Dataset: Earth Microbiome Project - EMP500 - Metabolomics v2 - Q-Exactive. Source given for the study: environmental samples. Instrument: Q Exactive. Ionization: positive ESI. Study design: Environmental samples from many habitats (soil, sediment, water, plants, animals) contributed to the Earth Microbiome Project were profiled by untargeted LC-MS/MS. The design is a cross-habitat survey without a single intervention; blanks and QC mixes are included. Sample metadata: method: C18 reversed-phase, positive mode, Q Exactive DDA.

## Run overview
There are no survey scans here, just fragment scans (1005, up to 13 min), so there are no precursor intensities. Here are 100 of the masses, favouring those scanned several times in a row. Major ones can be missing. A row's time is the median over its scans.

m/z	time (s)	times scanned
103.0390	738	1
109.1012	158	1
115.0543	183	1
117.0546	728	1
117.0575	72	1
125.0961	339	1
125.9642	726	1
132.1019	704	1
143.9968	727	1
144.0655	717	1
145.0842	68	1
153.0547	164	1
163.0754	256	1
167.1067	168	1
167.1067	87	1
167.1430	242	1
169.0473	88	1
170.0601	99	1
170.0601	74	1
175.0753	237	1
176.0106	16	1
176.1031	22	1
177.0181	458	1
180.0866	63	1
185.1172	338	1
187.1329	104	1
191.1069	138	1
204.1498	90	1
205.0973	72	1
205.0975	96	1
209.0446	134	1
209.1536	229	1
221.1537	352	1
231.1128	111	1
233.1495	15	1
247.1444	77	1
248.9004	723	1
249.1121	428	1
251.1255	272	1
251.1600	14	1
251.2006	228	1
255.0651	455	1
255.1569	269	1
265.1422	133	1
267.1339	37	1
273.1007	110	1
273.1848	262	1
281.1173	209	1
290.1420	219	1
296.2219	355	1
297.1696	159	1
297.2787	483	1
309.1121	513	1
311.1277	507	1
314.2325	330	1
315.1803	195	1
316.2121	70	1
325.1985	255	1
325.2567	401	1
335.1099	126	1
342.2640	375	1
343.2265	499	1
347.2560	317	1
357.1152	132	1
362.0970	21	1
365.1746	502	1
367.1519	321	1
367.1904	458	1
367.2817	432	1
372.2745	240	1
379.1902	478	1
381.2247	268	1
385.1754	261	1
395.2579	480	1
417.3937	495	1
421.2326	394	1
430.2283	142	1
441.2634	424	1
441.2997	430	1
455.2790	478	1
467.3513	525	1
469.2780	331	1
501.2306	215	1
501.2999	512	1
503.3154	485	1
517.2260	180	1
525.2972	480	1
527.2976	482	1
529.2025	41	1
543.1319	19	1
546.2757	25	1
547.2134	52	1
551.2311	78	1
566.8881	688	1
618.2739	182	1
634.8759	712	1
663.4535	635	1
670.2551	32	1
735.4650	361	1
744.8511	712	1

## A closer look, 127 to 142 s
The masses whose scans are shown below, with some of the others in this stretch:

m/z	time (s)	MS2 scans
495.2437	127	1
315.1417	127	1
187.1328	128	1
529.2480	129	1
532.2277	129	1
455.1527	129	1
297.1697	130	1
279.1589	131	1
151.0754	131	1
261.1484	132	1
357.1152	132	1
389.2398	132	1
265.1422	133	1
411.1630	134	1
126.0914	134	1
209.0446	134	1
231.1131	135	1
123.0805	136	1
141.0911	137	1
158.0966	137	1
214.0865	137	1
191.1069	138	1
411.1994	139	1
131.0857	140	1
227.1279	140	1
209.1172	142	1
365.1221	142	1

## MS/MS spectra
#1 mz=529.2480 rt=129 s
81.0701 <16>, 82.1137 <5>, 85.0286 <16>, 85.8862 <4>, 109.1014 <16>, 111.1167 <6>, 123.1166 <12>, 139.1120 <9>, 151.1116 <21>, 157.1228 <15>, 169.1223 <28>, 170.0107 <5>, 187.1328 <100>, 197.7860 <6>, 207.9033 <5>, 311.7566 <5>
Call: Ion formula probably C22H41O14+. This ion alone may not settle the call. Estimated probability 0.81.
Annotated peaks: m/z 187.1328 C10H19O3+; m/z 169.1223 C10H17O2+; m/z 157.1228 C9H17O2+; m/z 151.1116 C10H15O+; m/z 139.1120 C9H15O+; m/z 123.1166 C9H15+; m/z 111.1167 C8H15+; m/z 109.1014 C8H13+; m/z 85.0286 C4H5O2+; m/z 81.0701 C6H9+

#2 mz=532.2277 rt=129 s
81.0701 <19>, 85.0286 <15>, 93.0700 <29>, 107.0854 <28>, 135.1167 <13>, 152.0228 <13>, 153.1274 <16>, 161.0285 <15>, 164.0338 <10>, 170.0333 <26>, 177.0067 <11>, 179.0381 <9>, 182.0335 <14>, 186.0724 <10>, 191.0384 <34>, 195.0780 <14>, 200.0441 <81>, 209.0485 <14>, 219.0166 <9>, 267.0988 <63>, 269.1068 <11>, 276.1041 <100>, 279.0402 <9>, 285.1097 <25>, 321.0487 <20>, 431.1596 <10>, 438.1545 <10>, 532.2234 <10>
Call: Low-mass fragments fit 164.0338 C8H6NO3+, 153.1274 C10H17O+, 135.1167 C10H15+, 107.0854 C8H11+, 93.0700 C7H9+, 85.0286 C4H5O2+, 81.0701 C6H9+.

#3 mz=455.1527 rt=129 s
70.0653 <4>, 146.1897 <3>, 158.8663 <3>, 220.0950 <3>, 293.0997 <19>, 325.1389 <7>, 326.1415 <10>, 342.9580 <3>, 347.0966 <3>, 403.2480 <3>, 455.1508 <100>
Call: Losses from the precursor: C6H10O5 to 293.0997. Low-mass fragments fit 70.0653 C4H8N+. Possible markers: 70.0653 (proline immonium).

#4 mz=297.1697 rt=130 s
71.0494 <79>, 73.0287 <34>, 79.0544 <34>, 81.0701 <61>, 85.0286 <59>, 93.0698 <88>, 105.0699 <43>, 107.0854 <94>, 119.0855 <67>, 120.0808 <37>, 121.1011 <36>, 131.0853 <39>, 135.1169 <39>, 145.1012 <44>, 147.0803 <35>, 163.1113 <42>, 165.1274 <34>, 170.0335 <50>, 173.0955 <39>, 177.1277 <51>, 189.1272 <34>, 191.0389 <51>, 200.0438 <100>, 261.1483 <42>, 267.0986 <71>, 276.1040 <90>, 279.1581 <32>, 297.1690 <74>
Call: Losses from the precursor: H2O to 279.1581, 2 H2O to 261.1483, C5H8O4 to 165.1274, C6H10O5 to 135.1169. Low-mass fragments fit 165.1274 C11H17O+, 163.1113 C11H15O+, 145.1012 C11H13+, 135.1169 C10H15+, 131.0853 C10H11+, 121.1011 C9H13+, 120.0808 C8H10N+, 119.0855 C9H11+, 107.0854 C8H11+, 105.0699 C8H9+, 93.0698 C7H9+, 85.0286 C4H5O2+, 81.0701 C6H9+, 79.0544 C6H7+, 73.0287 C3H5O2+, 71.0494 C4H7O+. Possible markers: 120.0808 (phenylalanine immonium).

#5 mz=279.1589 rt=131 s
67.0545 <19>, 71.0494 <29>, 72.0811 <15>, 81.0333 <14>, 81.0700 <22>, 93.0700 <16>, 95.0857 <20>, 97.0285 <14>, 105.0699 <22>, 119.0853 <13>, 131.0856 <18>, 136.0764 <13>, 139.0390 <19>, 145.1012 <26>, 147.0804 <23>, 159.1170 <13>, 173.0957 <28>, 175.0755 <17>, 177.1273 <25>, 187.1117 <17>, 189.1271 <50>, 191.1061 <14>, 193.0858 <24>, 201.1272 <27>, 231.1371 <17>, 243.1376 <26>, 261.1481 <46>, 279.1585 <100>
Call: Ion formula C16H23O4+; adduct and structure open. Estimated probability 0.99.
Annotated peaks: m/z 279.1585 C16H23O4+ precursor; m/z 261.1481 C16H21O3+; m/z 243.1376 C16H19O2+; m/z 231.1371 C15H19O2+; m/z 201.1272 C14H17O+; m/z 193.0858 C11H13O3+; m/z 191.1061 C12H15O2+; m/z 189.1271 C13H17O+; m/z 187.1117 C13H15O+; m/z 177.1273 C12H17O+; m/z 175.0755 C11H11O2+; m/z 173.0957 C12H13O+; m/z 159.1170 C12H15+; m/z 147.0804 C10H11O+; m/z 145.1012 C11H13+; m/z 139.0390 C7H7O3+; m/z 131.0856 C10H11+; m/z 119.0853 C9H11+; m/z 105.0699 C8H9+; m/z 97.0285 C5H5O2+; m/z 95.0857 C7H11+; m/z 93.0700 C7H9+; m/z 81.0700 C6H9+; m/z 81.0333 C5H5O+; m/z 71.0494 C4H7O+; m/z 67.0545 C5H7+

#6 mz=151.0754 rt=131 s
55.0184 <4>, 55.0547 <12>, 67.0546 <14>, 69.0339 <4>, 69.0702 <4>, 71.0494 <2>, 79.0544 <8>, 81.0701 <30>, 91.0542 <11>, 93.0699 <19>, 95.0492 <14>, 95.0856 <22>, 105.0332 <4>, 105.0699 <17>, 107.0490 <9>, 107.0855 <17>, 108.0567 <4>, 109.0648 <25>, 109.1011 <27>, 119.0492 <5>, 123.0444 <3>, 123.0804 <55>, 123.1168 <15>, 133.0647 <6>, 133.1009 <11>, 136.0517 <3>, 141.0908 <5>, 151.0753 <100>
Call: Ion formula C9H11O2+; adduct and structure open. Estimated probability 1.00.
Annotated peaks: m/z 151.0753 C9H11O2+ precursor; m/z 133.0647 C9H9O+; m/z 123.0804 C8H11O+; m/z 123.0444 C7H7O2+; m/z 119.0492 C8H7O+; m/z 109.0648 C7H9O+; m/z 107.0855 C8H11+; m/z 107.0490 C7H7O+; m/z 105.0699 C8H9+; m/z 105.0332 C7H5O+; m/z 95.0856 C7H11+; m/z 95.0492 C6H7O+; m/z 93.0699 C7H9+; m/z 91.0542 C7H7+; m/z 81.0701 C6H9+; m/z 79.0544 C6H7+; m/z 71.0494 C4H7O+; m/z 69.0702 C5H9+; m/z 69.0339 C4H5O+; m/z 67.0546 C5H7+; m/z 55.0547 C4H7+; m/z 55.0184 C3H3O+

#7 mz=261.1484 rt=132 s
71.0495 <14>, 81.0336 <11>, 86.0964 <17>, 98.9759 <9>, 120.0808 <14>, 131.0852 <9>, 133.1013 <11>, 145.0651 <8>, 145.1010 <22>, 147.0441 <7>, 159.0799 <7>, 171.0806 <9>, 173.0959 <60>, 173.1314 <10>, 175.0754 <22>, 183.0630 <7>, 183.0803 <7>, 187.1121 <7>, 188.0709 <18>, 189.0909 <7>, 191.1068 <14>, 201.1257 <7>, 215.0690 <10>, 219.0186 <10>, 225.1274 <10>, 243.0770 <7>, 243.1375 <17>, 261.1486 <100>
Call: The ion is best explained as C16H21O3+.
Annotated peaks: m/z 261.1486 C16H21O3+ precursor; m/z 243.1375 C16H19O2+; m/z 225.1274 C16H17O+; m/z 191.1068 C12H15O2+; m/z 189.0909 C12H13O2+; m/z 187.1121 C13H15O+; m/z 183.0803 C13H11O+; m/z 175.0754 C11H11O2+; m/z 173.0959 C12H13O+; m/z 171.0806 C12H11O+; m/z 159.0799 C11H11O+; m/z 147.0441 C9H7O2+; m/z 145.1010 C11H13+; m/z 145.0651 C10H9O+; m/z 133.1013 C10H13+; m/z 131.0852 C10H11+; m/z 81.0336 C5H5O+; m/z 71.0495 C4H7O+

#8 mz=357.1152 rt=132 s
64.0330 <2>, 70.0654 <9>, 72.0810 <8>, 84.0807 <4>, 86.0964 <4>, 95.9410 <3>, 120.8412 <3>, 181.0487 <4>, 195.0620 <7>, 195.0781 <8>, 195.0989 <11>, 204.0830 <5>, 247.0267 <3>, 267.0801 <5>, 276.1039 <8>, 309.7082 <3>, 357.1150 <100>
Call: Losses from the precursor: C6H10O5 to 195.0620. Low-mass fragments fit 86.0964 C5H12N+, 84.0807 C5H10N+, 72.0810 C4H10N+, 70.0654 C4H8N+. Possible markers: 86.0964 (leucine or isoleucine immonium), 84.0807 (lysine or pipecolate immonium), 70.0654 (proline immonium).

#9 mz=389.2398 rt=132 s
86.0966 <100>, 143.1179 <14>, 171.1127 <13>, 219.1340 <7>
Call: Ion C17H33N4O6+, likely [M+H]+ of C17H32N4O6; structure open. Estimated probability 0.99. Class: Polypeptides.
Annotated peaks: m/z 219.1340 C9H19N2O4+; m/z 171.1127 C8H15N2O2+; m/z 143.1179 C7H15N2O+; m/z 86.0966 C5H12N+

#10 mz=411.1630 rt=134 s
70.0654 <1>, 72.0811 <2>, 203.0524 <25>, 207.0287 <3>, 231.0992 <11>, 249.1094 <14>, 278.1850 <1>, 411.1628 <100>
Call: Ion C18H28NaO9+, likely [M+Na]+ of C18H28O9; structure open. Estimated probability 0.96.
Annotated peaks: m/z 411.1628 C18H28NaO9+ precursor; m/z 249.1094 C12H18NaO4+; m/z 231.0992 C12H16NaO3+; m/z 207.0287 C10H7O5+; m/z 203.0524 C6H12NaO6+
Possible structures for C18H28O9 [M+Na]+ (probability): beta-Glucopyranosyl-11-hydroxyjasmonic acid, CC(C=CCC1C(=O)CCC1CC(=O)O)OC1OC(CO)C(O)C(O)C1O (10%); CC=CC(CC1C(=O)CCC1CC(=O)O)OC1OC(CO)C(O)C(O)C1O (8%); none of these (82%)

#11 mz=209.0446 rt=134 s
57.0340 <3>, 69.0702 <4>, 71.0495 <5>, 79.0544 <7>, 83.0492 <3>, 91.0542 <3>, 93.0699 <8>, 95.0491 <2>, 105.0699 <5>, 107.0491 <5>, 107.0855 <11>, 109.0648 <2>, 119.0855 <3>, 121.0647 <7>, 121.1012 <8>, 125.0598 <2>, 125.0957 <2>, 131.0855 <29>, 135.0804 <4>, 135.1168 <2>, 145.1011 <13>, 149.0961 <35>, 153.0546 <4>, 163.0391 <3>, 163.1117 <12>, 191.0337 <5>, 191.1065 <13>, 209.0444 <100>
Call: Ion formula probably C10H9O5+.

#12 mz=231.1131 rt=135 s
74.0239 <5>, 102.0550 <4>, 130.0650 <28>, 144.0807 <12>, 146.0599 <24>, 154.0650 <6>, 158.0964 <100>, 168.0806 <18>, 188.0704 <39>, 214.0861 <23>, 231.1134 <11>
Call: [M+H]+ of Tetrahydroharman-3-carboxylic acid (C13H14N2O2); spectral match. CC1NC(C(=O)O)Cc2c1[nH]c1ccccc21.
Annotated peaks: m/z 231.1134 C13H15N2O2+ precursor; m/z 214.0861 C13H12NO2+; m/z 188.0704 C11H10NO2+; m/z 168.0806 C12H10N+; m/z 158.0964 C11H12N+; m/z 154.0650 C11H8N+; m/z 146.0599 C9H8NO+; m/z 144.0807 C10H10N+; m/z 130.0650 C9H8N+ indolylmethyl (quinolinium); m/z 102.0550 C4H8NO2+; m/z 74.0239 C2H4NO2+

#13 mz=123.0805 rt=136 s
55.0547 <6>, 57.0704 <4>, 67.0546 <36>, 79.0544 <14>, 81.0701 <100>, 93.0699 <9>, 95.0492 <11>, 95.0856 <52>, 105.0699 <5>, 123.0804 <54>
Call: Ion formula C8H11O+; adduct and structure open. Estimated probability 1.00. Class: Phenols.
Annotated peaks: m/z 123.0804 C8H11O+ precursor; m/z 105.0699 C8H9+; m/z 95.0856 C7H11+; m/z 95.0492 C6H7O+; m/z 93.0699 C7H9+; m/z 81.0701 C6H9+; m/z 79.0544 C6H7+; m/z 67.0546 C5H7+; m/z 57.0704 C4H9+; m/z 55.0547 C4H7+

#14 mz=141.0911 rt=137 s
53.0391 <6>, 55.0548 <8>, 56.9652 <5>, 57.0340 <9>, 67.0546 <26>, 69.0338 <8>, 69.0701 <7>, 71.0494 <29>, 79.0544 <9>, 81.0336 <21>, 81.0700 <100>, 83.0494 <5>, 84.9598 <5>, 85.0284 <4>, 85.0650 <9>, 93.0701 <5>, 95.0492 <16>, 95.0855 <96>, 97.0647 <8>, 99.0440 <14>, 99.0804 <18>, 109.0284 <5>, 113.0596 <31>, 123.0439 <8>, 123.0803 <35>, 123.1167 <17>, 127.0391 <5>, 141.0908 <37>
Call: Ion C8H13O2+, likely [M+H]+ of C8H12O2; structure open. Estimated probability 0.72.
Annotated peaks: m/z 141.0908 C8H13O2+ precursor; m/z 123.0803 C8H11O+; m/z 113.0596 C6H9O2+; m/z 99.0804 C6H11O+; m/z 99.0440 C5H7O2+; m/z 97.0647 C6H9O+; m/z 95.0855 C7H11+; m/z 95.0492 C6H7O+; m/z 93.0701 C7H9+; m/z 85.0650 C5H9O+; m/z 85.0284 C4H5O2+; m/z 83.0494 C5H7O+; m/z 81.0700 C6H9+; m/z 81.0336 C5H5O+; m/z 79.0544 C6H7+; m/z 71.0494 C4H7O+; m/z 69.0701 C5H9+; m/z 69.0338 C4H5O+; m/z 67.0546 C5H7+; m/z 57.0340 C3H5O+; m/z 55.0548 C4H7+; m/z 53.0391 C4H5+
Possible structures for C8H14O3 [M+H-H2O]+ (probability): 2-Oxooctanoic acid, CCCCCCC(=O)C(=O)O (10%); 4-keto-n-caprylic acid, CCCCC(=O)CCC(=O)O (4%); none of these (86%)

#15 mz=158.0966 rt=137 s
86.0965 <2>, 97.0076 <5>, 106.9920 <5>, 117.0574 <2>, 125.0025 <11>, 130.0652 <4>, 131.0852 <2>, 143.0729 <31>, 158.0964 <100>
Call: Ion formula C11H12N+; adduct and structure open. May be an in-source fragment. Estimated probability 0.95.
Annotated peaks: m/z 158.0964 C11H12N+ precursor; m/z 143.0729 C10H9N+•; m/z 131.0852 C10H11+; m/z 130.0652 C9H8N+

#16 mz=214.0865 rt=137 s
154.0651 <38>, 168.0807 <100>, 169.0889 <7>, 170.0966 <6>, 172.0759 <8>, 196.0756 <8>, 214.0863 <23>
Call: Elutes with scan 12, and the two masses fit one molecule, C13H14N2O2, as [M+H]+ there and [M+H-NH3]+ here. The ion is then C13H12NO2+.
Annotated peaks: m/z 214.0863 C13H12NO2+ precursor; m/z 196.0756 C13H10NO+; m/z 172.0759 C11H10NO+; m/z 170.0966 C12H12N+; m/z 168.0807 C12H10N+; m/z 154.0651 C11H8N+

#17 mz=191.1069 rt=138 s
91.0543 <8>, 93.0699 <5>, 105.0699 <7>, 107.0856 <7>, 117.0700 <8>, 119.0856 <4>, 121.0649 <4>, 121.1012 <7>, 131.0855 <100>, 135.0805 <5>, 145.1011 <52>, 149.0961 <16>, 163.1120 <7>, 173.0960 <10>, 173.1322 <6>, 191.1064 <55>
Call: Ion formula C12H15O2+; adduct and structure open. May be an in-source fragment. Estimated probability 1.00.
Annotated peaks: m/z 191.1064 C12H15O2+ precursor; m/z 173.0960 C12H13O+; m/z 163.1120 C11H15O+; m/z 149.0961 C10H13O+; m/z 145.1011 C11H13+; m/z 135.0805 C9H11O+; m/z 131.0855 C10H11+; m/z 121.1012 C9H13+; m/z 121.0649 C8H9O+; m/z 119.0856 C9H11+; m/z 117.0700 C9H9+; m/z 107.0856 C8H11+; m/z 105.0699 C8H9+; m/z 93.0699 C7H9+; m/z 91.0543 C7H7+

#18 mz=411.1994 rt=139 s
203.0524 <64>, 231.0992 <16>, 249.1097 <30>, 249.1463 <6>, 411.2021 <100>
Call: Formula candidates: C19H32NaO8+, score 0.40.

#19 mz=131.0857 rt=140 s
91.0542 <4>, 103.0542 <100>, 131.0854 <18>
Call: Ion formula C10H11+; adduct and structure open. Estimated probability 1.00.
Annotated peaks: m/z 131.0854 C10H11+ precursor; m/z 103.0542 C8H7+; m/z 91.0542 C7H7+

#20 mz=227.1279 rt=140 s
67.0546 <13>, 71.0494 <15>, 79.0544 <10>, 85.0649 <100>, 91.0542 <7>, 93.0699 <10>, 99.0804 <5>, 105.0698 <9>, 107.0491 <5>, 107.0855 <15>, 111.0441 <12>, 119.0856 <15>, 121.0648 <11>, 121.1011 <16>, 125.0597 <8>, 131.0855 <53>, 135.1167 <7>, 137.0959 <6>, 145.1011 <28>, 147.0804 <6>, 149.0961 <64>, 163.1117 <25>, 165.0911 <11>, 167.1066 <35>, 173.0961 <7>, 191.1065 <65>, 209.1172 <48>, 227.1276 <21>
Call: Ion formula C12H19O4+; adduct and structure open. Estimated probability 1.00. Class: Fatty Acyls.
Annotated peaks: m/z 227.1276 C12H19O4+ precursor; m/z 209.1172 C12H17O3+; m/z 191.1065 C12H15O2+; m/z 173.0961 C12H13O+; m/z 167.1066 C10H15O2+; m/z 165.0911 C10H13O2+; m/z 163.1117 C11H15O+; m/z 149.0961 C10H13O+; m/z 147.0804 C10H11O+; m/z 145.1011 C11H13+; m/z 137.0959 C9H13O+; m/z 135.1167 C10H15+; m/z 131.0855 C10H11+; m/z 125.0597 C7H9O2+; m/z 121.1011 C9H13+; m/z 121.0648 C8H9O+; m/z 119.0856 C9H11+; m/z 111.0441 C6H7O2+; m/z 107.0855 C8H11+; m/z 107.0491 C7H7O+; m/z 105.0698 C8H9+; m/z 99.0804 C6H11O+; m/z 93.0699 C7H9+; m/z 91.0542 C7H7+; m/z 85.0649 C5H9O+; m/z 79.0544 C6H7+; m/z 71.0494 C4H7O+; m/z 67.0546 C5H7+

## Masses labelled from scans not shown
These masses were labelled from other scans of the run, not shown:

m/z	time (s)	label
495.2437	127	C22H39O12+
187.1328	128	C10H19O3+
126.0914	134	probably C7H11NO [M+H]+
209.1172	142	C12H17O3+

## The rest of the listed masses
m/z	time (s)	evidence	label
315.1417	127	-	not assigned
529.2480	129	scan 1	tentatively C22H41O14+
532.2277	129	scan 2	not assigned
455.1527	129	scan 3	not assigned
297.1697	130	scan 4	not assigned
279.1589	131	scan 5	C16H23O4+
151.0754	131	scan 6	C9H11O2+
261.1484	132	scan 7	C16H21O3+
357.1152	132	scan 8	not assigned
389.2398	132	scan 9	probably C17H32N4O6 [M+H]+
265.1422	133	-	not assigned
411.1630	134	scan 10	probably C18H28O9 [M+Na]+
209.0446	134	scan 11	tentatively C10H9O5+
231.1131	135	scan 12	putatively Tetrahydroharman-3-carboxylic acid, C13H14N2O2 [M+H]+
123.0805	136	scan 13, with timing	probably [M+H-H2O]+ of the molecule that gives 141.0911 (C8H12O2)
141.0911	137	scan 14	probably C8H12O2 [M+H]+
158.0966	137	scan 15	C11H12N+
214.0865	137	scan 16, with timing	probably [M+H-NH3]+ of the molecule that gives 231.1131 (putatively Tetrahydroharman-3-carboxylic acid)
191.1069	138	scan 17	C12H15O2+
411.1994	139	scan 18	not assigned
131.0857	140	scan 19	C10H11+
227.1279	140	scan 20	C12H19O4+
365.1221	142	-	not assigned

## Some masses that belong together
- At 135 s, 2 masses probably come from one molecule, putatively Tetrahydroharman-3-carboxylic acid (C13H14N2O2): 231.1131 [M+H]+ and 214.0865 [M+H-NH3]+.
- At 137 s, 2 masses probably come from one molecule, C8H12O2: 141.0911 [M+H]+ and 123.0805 [M+H-H2O]+.